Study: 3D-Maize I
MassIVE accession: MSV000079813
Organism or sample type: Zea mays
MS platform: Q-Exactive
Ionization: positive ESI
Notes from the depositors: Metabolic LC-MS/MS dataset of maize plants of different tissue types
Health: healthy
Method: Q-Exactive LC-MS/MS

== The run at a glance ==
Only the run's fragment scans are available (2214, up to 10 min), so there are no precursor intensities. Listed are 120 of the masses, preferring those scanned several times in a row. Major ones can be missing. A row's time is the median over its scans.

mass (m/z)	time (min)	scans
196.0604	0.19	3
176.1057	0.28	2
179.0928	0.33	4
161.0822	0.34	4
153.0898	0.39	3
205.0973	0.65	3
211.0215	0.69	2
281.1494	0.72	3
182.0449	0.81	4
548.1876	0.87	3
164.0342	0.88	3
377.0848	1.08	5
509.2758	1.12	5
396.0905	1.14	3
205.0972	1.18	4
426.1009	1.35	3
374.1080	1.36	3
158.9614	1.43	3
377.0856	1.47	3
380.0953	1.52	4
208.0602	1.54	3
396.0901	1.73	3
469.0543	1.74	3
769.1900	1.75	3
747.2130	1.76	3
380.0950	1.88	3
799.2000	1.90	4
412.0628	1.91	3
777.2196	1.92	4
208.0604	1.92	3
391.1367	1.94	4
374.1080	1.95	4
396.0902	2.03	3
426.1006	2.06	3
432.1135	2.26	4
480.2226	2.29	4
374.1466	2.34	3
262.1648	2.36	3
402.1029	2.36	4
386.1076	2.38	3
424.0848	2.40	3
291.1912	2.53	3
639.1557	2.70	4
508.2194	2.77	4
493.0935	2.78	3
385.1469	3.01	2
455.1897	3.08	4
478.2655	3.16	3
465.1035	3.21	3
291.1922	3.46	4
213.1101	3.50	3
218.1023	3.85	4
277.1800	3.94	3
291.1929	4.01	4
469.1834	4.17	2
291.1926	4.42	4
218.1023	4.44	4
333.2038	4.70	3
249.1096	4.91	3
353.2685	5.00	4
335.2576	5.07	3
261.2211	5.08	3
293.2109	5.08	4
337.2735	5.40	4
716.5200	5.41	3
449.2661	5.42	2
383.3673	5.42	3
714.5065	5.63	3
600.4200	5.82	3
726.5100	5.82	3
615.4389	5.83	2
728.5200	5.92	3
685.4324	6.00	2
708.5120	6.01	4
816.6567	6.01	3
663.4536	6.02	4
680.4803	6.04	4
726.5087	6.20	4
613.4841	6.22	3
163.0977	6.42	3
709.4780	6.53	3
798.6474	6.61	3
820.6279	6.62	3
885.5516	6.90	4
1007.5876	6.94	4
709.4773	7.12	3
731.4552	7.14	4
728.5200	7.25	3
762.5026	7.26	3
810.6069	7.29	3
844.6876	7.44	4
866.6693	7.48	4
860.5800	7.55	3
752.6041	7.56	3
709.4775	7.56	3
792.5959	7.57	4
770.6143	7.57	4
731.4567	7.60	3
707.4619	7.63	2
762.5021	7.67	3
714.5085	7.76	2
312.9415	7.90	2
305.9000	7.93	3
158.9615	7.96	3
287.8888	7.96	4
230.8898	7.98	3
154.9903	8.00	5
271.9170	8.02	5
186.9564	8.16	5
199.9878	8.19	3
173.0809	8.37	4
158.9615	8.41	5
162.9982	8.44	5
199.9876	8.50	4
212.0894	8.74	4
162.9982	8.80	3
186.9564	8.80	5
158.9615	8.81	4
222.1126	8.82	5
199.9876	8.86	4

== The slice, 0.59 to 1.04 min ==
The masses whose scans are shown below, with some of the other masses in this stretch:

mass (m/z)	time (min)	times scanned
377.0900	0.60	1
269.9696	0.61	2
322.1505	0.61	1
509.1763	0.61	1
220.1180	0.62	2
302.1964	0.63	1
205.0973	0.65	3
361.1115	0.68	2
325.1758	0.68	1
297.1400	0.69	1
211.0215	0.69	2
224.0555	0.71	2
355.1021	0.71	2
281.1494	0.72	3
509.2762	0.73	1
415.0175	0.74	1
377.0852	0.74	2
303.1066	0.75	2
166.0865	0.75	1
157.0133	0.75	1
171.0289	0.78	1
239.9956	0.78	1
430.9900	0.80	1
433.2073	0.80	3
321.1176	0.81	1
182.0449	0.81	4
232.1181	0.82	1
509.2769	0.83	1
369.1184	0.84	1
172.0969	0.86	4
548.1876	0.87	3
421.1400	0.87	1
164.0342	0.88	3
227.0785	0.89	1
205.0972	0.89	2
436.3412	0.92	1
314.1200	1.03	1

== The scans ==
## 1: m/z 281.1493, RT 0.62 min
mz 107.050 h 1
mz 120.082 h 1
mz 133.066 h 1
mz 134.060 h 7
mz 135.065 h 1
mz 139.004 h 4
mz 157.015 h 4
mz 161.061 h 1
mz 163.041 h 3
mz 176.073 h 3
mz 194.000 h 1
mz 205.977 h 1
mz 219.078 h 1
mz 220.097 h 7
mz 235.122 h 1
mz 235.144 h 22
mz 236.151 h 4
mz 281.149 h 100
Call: Best ion formula, uncertain: C14H21N2O4+. This scan alone may not settle the call. Confidence 0.79.
Assigned peaks:
107.050 C7H7O+
120.082 C8H10N+
134.060 C8H8NO+
220.097 C12H14NO3+ loss of C2H7NO
235.144 C13H19N2O2+ loss of CH2O2
281.149 C14H21N2O4+ precursor

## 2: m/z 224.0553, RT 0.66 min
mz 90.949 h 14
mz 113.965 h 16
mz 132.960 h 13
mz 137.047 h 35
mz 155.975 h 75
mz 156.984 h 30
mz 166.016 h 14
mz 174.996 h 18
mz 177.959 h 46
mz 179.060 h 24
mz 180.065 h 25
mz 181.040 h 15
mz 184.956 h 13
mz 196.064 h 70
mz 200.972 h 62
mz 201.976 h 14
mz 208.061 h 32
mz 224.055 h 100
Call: Best ion formula, uncertain: C10H10NO5+. This scan alone may not settle the call. Some main peaks are unassigned, so the spectrum may be mixed.

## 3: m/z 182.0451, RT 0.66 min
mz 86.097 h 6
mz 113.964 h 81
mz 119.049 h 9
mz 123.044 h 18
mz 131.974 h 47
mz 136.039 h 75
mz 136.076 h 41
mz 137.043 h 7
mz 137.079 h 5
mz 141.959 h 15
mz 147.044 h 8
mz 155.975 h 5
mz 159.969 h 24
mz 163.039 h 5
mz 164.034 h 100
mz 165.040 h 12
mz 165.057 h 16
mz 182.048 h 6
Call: [M+H]+ of C8H7NO4, probably DIBOA, O=C1C(O)Oc2ccccc2N1O. Some main peaks are unassigned, so the spectrum may be mixed.

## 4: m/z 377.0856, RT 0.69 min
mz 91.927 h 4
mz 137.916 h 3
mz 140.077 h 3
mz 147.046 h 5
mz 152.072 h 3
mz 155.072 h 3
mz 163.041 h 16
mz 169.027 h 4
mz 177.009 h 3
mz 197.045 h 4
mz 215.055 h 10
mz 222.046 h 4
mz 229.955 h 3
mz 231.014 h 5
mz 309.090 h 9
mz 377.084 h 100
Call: The ion is C16H18NaO9+. This scan alone may not settle the call.

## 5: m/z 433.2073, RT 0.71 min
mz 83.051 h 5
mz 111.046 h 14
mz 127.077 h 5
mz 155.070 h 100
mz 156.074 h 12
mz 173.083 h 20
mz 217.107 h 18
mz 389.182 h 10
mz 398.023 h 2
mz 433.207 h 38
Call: Tentatively Lactone G (AA-DEG), O=C1CCCCC(=O)OCCOCCO1 (C10H16O5, [2M+H]+). This ion alone may not settle the call. Confidence 0.68.
Assigned peaks:
155.070 C8H11O3+
217.107 C10H17O5+
389.182 C18H29O9+ loss of C2H4O
433.207 C20H33O10+ precursor

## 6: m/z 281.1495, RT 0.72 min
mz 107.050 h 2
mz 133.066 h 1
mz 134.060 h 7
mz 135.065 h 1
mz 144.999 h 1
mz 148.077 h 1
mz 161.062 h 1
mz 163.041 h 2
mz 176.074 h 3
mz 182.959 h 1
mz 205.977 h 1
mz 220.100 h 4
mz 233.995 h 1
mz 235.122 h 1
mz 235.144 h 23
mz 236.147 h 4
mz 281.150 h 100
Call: Best ion formula, uncertain: C14H21N2O4+. This scan alone may not settle the call. Confidence 0.79.
Assigned peaks:
107.050 C7H7O+
134.060 C8H8NO+
235.144 C13H19N2O2+ loss of CH2O2
281.150 C14H21N2O4+ precursor

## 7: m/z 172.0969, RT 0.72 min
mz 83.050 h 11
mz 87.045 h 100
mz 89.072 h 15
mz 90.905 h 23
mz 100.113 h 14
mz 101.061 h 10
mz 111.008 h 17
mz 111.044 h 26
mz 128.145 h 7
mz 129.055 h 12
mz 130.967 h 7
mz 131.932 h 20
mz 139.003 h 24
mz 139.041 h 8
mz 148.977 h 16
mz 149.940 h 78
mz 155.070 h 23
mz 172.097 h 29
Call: The ion is C8H14NO3+. This scan alone may not settle the call.

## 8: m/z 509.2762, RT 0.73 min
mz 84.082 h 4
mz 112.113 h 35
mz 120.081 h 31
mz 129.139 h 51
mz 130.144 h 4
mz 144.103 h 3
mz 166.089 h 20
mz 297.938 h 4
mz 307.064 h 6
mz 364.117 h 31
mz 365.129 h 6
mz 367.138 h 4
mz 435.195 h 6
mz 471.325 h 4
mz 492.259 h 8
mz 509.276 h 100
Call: Ion C28H37N4O5+, likely [M+H]+ of C28H36N4O5; structure open. This scan alone may not settle the call. Confidence 0.92.
Assigned peaks:
112.113 C7H14N+
120.081 C8H10N+
129.139 C7H17N2+
144.103 C7H14NO2+
509.276 C28H37N4O5+ precursor

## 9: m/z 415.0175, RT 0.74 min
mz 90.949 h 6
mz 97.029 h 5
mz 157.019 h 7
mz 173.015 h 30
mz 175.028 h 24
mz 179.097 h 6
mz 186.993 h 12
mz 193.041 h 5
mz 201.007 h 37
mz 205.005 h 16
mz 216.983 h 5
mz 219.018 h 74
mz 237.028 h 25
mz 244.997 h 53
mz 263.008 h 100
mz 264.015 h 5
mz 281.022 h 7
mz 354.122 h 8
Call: Likely metal adduct ion. Confidence 0.69.

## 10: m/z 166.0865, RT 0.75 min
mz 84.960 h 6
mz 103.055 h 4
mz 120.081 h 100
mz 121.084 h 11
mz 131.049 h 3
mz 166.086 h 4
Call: [M+H]+ of C9H11NO2, probably Phenylalanine, NC(Cc1ccccc1)C(=O)O. Confidence 0.89. Class: Carboxylic acids and derivatives.
Assigned peaks:
120.081 C8H10N+ phenylalanine immonium
166.086 C9H12NO2+ precursor
Chance of each structure for C9H11NO2 [M+H]+:
Phenylalanine, NC(Cc1ccccc1)C(=O)O 89%
other 11%

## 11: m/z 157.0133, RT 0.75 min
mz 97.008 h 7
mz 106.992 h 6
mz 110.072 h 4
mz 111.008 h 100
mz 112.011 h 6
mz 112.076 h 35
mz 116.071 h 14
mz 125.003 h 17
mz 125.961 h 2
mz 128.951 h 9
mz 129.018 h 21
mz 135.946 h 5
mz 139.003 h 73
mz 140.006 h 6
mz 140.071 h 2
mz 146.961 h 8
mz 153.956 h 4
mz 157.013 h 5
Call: The ion is C6H5O5+. This scan alone may not settle the call. Confidence 0.98.
Assigned peaks:
111.008 C5H3O3+ loss of CH2O2
129.018 C5H5O4+ loss of CO
157.013 C6H5O5+ precursor

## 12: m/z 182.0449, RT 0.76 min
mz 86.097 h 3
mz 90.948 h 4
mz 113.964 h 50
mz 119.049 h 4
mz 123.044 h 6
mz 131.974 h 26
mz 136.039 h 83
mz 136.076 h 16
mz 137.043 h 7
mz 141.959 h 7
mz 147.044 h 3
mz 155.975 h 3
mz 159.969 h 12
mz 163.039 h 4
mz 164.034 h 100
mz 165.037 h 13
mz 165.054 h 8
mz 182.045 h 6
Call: [M+H]+ of C8H7NO4, probably DIBOA, O=C1C(O)Oc2ccccc2N1O. Confidence 0.74.
Assigned peaks:
123.044 C7H7O2+ loss of CHNO2
136.039 C7H6NO2+ loss of CH2O2
164.034 C8H6NO3+ loss of H2O
182.045 C8H8NO4+ precursor
Chance of each structure for C8H7NO4 [M+H]+:
DIBOA, O=C1C(O)Oc2ccccc2N1O 74%
O=C1Nc2ccc(O)cc2OC1O 4%
other 22%

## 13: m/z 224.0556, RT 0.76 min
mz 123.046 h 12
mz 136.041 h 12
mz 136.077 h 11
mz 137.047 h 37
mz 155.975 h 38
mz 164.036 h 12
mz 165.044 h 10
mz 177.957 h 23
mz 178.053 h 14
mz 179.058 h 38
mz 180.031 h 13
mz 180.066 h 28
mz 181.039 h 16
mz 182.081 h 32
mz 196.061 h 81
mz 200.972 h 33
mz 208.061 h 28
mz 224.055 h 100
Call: The ion is C10H10NO5+. This scan alone may not settle the call.

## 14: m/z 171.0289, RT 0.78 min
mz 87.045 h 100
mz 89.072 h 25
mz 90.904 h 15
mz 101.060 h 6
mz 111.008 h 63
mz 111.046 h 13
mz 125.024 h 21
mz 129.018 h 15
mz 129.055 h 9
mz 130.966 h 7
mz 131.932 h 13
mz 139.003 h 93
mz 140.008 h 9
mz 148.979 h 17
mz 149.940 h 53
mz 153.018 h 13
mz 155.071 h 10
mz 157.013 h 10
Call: Ion C7H7O5+, likely [M+H]+ of C7H6O5; structure open. Confidence 0.83.
Assigned peaks:
87.045 C4H7O2+ loss of C3O3
111.008 C5H3O3+ loss of C2H4O2
125.024 C6H5O3+ loss of CH2O2
129.018 C5H5O4+ loss of C2H2O
153.018 C7H5O4+ loss of H2O
157.013 C6H5O5+ loss of CH2

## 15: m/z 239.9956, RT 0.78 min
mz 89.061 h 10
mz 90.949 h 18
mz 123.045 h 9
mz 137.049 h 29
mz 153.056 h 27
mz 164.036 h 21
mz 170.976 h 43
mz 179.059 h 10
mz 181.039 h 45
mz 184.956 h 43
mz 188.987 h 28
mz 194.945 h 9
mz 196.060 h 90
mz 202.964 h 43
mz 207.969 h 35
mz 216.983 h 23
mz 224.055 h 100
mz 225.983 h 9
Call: Likely inorganic or metal-containing ion. This scan alone may not settle the call. Confidence 0.78.

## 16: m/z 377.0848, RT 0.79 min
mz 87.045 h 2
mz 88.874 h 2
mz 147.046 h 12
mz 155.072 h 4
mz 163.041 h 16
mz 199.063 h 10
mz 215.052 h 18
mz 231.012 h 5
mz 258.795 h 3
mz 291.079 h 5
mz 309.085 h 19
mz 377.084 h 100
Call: The ion is C16H18NaO9+. This scan alone may not settle the call.

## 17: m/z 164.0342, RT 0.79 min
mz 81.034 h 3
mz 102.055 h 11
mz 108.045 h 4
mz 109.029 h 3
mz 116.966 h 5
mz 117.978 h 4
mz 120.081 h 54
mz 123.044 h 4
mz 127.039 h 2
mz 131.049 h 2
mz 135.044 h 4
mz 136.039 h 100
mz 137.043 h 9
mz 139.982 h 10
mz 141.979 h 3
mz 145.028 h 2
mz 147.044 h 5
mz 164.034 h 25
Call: Elutes with scan 3, and together they fit one molecule, C8H7NO4, as [M+H]+ there and [M+H-H2O]+ here. So this ion is probably C8H6NO3+.
Assigned peaks:
136.039 C7H6NO2+ loss of CO
164.034 C8H6NO3+ precursor
Chance of each structure for C8H5NO3 [M+H]+:
6-hydroxy-1,3-benzoxazole-2-carbaldehyde, O=Cc1nc2ccc(O)cc2o1 22%
5-hydroxy-1,3-benzoxazole-2-carbaldehyde, O=Cc1nc2cc(O)ccc2o1 11%
other 67%

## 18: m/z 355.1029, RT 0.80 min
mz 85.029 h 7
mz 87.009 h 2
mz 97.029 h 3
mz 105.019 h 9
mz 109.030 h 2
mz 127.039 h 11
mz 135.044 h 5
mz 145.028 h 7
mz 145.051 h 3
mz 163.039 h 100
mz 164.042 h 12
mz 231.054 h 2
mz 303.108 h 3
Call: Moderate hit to Chlorogenic Acid, O=C(C=Cc1ccc(O)c(O)c1)OC1CC(O)(C(=O)O)CC(O)C1O; C16H18O9 as [M+H]+. The formula is firmer than the structure. The isomer Cryptochlorogenic acid (O=C(C=Cc1ccc(O)c(O)c1)OC1C(O)CC(O)(C(=O)O)CC1O) fits about as well. Compound class: Organic oxygen compounds > Organooxygen compounds.
Assigned peaks:
135.044 C8H7O2+
145.028 C9H5O2+
163.039 C9H7O3+

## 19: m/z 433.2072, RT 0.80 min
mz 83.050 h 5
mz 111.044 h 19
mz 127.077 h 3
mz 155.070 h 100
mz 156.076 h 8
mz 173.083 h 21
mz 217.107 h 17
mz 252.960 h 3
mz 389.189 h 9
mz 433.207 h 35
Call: Tentatively Lactone G (AA-DEG), O=C1CCCCC(=O)OCCOCCO1 (C10H16O5, [2M+H]+). This ion alone may not settle the call. Confidence 0.69.
Assigned peaks:
111.044 C6H7O2+
155.070 C8H11O3+
217.107 C10H17O5+
433.207 C20H33O10+ precursor

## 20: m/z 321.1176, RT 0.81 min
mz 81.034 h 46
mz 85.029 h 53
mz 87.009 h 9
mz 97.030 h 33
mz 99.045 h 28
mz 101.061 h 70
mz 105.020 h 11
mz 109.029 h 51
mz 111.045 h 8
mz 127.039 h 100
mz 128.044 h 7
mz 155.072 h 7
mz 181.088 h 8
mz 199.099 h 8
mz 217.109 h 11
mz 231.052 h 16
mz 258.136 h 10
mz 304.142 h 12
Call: Best ion formula, uncertain: C13H21O9+. This ion alone may not settle the call. Confidence 0.76.
Assigned peaks:
81.034 C5H5O+
85.029 C4H5O2+
87.009 C3H3O3+
109.029 C6H5O2+
111.045 C6H7O2+
127.039 C6H7O3+

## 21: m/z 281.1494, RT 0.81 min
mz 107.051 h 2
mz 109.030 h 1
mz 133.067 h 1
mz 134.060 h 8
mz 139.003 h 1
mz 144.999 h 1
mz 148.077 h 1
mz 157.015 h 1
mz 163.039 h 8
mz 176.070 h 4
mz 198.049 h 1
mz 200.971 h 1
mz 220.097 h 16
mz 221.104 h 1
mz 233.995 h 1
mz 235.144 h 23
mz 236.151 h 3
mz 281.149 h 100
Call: Best ion formula, uncertain: C14H21N2O4+. Confidence 0.83.
Assigned peaks:
134.060 C8H8NO+
163.039 C9H7O3+
176.070 C10H10NO2+
220.097 C12H14NO3+ loss of C2H7NO
235.144 C13H19N2O2+ loss of CH2O2
281.149 C14H21N2O4+ precursor

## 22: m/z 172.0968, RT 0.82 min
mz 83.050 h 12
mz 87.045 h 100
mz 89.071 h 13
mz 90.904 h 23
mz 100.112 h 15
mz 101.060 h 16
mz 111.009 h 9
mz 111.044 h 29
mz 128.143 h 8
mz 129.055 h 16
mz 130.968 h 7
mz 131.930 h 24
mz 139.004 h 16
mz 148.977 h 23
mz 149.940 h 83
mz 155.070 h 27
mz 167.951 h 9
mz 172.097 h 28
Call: The ion is C8H14NO3+. This scan alone may not settle the call. Confidence 0.97.
Assigned peaks:
83.050 C5H7O+ loss of C3H7NO2
87.045 C4H7O2+ loss of C4H7NO
100.112 C6H14N+ loss of C2O3
101.060 C5H9O2+ loss of C3H5NO
111.044 C6H7O2+ loss of C2H7NO
129.055 C6H9O3+ loss of C2H5N
155.070 C8H11O3+ loss of NH3
172.097 C8H14NO3+ precursor

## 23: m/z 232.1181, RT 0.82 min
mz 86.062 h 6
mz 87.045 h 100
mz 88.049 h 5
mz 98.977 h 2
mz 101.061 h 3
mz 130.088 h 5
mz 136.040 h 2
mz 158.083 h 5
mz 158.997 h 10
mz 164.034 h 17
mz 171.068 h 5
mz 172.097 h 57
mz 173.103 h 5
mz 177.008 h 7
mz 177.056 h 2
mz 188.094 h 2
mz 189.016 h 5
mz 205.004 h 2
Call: Best ion formula, uncertain: C10H18NO5+. This scan alone may not settle the call. Confidence 0.79.
Assigned peaks:
87.045 C4H7O2+
172.097 C8H14NO3+ loss of C2H4O2
Chance of each structure for C10H17NO5 [M+H]+:
2-[acetyl(2-acetyloxyethyl)amino]ethyl acetate, CC(=O)OCCN(CCOC(C)=O)C(C)=O 14%
other 86%

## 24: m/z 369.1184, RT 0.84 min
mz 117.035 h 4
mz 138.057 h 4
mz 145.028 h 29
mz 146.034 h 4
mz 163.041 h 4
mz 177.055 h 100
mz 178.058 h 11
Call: Tentatively 3-O-Feruloylquinic acid, COc1cc(C=CC(=O)OC2CC(O)(C(=O)O)CC(O)C2O)ccc1O (C17H20O9, [M+H]+). Confidence 0.68. Class: Organooxygen compounds.
Assigned peaks:
145.028 C9H5O2+
177.055 C10H9O3+
Chance of each structure for C17H20O9 [M+H]+:
3-O-Feruloylquinic acid, COc1cc(C=CC(=O)OC2CC(O)(C(=O)O)CC(O)C2O)ccc1O 68%
COc1ccc(C=CC(=O)OC2CC(O)(C(=O)O)CC(O)C2O)cc1O 8%
4-Feruloylquinic acid, COc1cc(C=CC(=O)OC2C(O)CC(O)(C(=O)O)CC2O)ccc1O 4%
other 20%

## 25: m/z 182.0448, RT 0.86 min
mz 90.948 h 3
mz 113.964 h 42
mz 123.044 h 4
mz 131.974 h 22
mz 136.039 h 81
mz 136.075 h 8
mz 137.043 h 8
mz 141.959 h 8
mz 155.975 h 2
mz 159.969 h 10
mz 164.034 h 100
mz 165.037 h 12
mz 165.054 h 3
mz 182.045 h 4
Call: [M+H]+ of C8H7NO4, probably DIBOA, O=C1C(O)Oc2ccccc2N1O. Confidence 0.76.
Assigned peaks:
136.039 C7H6NO2+ loss of CH2O2
164.034 C8H6NO3+ loss of H2O
182.045 C8H8NO4+ precursor
Chance of each structure for C8H7NO4 [M+H]+:
DIBOA, O=C1C(O)Oc2ccccc2N1O 76%
O=C1Nc2ccc(O)cc2OC1O 4%
other 20%

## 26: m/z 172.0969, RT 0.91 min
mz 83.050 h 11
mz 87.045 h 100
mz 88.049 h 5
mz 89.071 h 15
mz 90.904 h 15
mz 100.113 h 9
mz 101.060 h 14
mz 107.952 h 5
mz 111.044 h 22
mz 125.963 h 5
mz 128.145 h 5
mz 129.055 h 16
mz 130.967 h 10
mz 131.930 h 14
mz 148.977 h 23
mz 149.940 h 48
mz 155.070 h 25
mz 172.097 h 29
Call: Best ion formula, uncertain: C8H14NO3+. May be an in-source fragment. Confidence 0.80.
Assigned peaks:
83.050 C5H7O+ loss of C3H7NO2
87.045 C4H7O2+ loss of C4H7NO
100.113 C6H14N+ loss of C2O3
101.060 C5H9O2+ loss of C3H5NO
111.044 C6H7O2+ loss of C2H7NO
129.055 C6H9O3+ loss of C2H5N
155.070 C8H11O3+ loss of NH3
172.097 C8H14NO3+ precursor

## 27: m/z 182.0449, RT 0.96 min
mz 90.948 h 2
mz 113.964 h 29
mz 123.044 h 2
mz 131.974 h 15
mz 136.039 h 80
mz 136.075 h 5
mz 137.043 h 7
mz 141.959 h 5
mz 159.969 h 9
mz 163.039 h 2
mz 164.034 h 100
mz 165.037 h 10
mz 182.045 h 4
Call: [M+H]+ of C8H7NO4, probably DIBOA, O=C1C(O)Oc2ccccc2N1O. Confidence 0.76.
Assigned peaks:
136.039 C7H6NO2+ loss of CH2O2
164.034 C8H6NO3+ loss of H2O
182.045 C8H8NO4+ precursor
Chance of each structure for C8H7NO4 [M+H]+:
DIBOA, O=C1C(O)Oc2ccccc2N1O 76%
O=C1Nc2ccc(O)cc2OC1O 4%
other 20%

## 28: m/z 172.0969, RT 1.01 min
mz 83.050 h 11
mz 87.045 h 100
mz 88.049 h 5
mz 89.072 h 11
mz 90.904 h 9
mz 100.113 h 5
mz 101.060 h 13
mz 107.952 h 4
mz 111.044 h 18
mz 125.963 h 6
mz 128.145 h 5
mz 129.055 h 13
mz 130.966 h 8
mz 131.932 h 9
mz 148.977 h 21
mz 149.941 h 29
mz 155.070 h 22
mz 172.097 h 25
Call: Best ion formula, uncertain: C8H14NO3+. Confidence 0.81.
Assigned peaks:
83.050 C5H7O+ loss of C3H7NO2
87.045 C4H7O2+ loss of C4H7NO
100.113 C6H14N+ loss of C2O3
101.060 C5H9O2+ loss of C3H5NO
111.044 C6H7O2+ loss of C2H7NO
129.055 C6H9O3+ loss of C2H5N
155.070 C8H11O3+ loss of NH3
172.097 C8H14NO3+ precursor

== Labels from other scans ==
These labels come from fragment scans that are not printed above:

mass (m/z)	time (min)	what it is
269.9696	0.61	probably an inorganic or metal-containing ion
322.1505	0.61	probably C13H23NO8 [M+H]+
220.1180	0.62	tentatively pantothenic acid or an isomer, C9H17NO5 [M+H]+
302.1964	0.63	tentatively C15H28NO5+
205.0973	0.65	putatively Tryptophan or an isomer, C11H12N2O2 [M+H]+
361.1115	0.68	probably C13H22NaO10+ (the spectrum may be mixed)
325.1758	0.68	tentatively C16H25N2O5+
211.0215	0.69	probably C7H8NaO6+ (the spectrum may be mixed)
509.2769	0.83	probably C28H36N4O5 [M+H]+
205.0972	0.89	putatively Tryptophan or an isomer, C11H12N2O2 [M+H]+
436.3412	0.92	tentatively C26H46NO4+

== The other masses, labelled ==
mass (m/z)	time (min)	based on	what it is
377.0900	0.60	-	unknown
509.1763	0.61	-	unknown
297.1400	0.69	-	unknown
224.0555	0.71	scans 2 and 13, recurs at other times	tentatively C10H10NO5+ (the spectrum may be mixed) (perhaps background, or a peak's tail)
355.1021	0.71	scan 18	tentatively Chlorogenic Acid or an isomer, C16H18O9 [M+H]+
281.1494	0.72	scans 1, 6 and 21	tentatively C14H21N2O4+
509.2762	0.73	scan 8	probably C28H36N4O5 [M+H]+
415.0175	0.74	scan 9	probably a metal adduct ion
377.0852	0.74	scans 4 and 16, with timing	probably [M+Na]+ of the molecule that gives 355.1021 (tentatively Chlorogenic Acid or an isomer)
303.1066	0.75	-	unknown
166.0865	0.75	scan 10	likely Phenylalanine, C9H11NO2 [M+H]+
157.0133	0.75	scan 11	probably C6H5O5+
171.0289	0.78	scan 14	probably C7H6O5 [M+H]+
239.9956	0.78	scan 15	probably an inorganic or metal-containing ion
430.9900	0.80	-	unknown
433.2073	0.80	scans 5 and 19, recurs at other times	tentatively Lactone G (AA-DEG), C10H16O5 [2M+H]+, usually a lab contaminant (perhaps background, or a peak's tail)
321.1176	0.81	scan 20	tentatively C13H21O9+
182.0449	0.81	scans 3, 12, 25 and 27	likely DIBOA, C8H7NO4 [M+H]+ (the spectrum may be mixed)
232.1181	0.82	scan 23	tentatively C10H18NO5+
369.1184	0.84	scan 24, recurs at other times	tentatively 3-O-Feruloylquinic acid, C17H20O9 [M+H]+ (perhaps background, or a peak's tail)
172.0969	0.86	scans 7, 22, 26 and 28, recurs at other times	probably C8H14NO3+ (perhaps background, or a peak's tail)
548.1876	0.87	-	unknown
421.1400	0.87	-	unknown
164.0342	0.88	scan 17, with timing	probably [M+H-H2O]+ of the molecule that gives 182.0449 (likely DIBOA)
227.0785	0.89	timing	probably [M+Na]+ of the molecule that gives 205.0972 (putatively Tryptophan or an isomer)
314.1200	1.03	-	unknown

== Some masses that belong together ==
- At 0.71 min, 2 masses probably come from one molecule, tentatively Chlorogenic Acid or an isomer (C16H18O9): 355.1021 [M+H]+ and 377.0852 [M+Na]+.
- At 0.81 min, 2 masses probably come from one molecule, likely DIBOA (C8H7NO4): 182.0449 [M+H]+ and 164.0342 [M+H-H2O]+.
- At 0.89 min, 2 masses probably come from one molecule, putatively Tryptophan or an isomer (C11H12N2O2): 205.0972 [M+H]+ and 227.0785 [M+Na]+.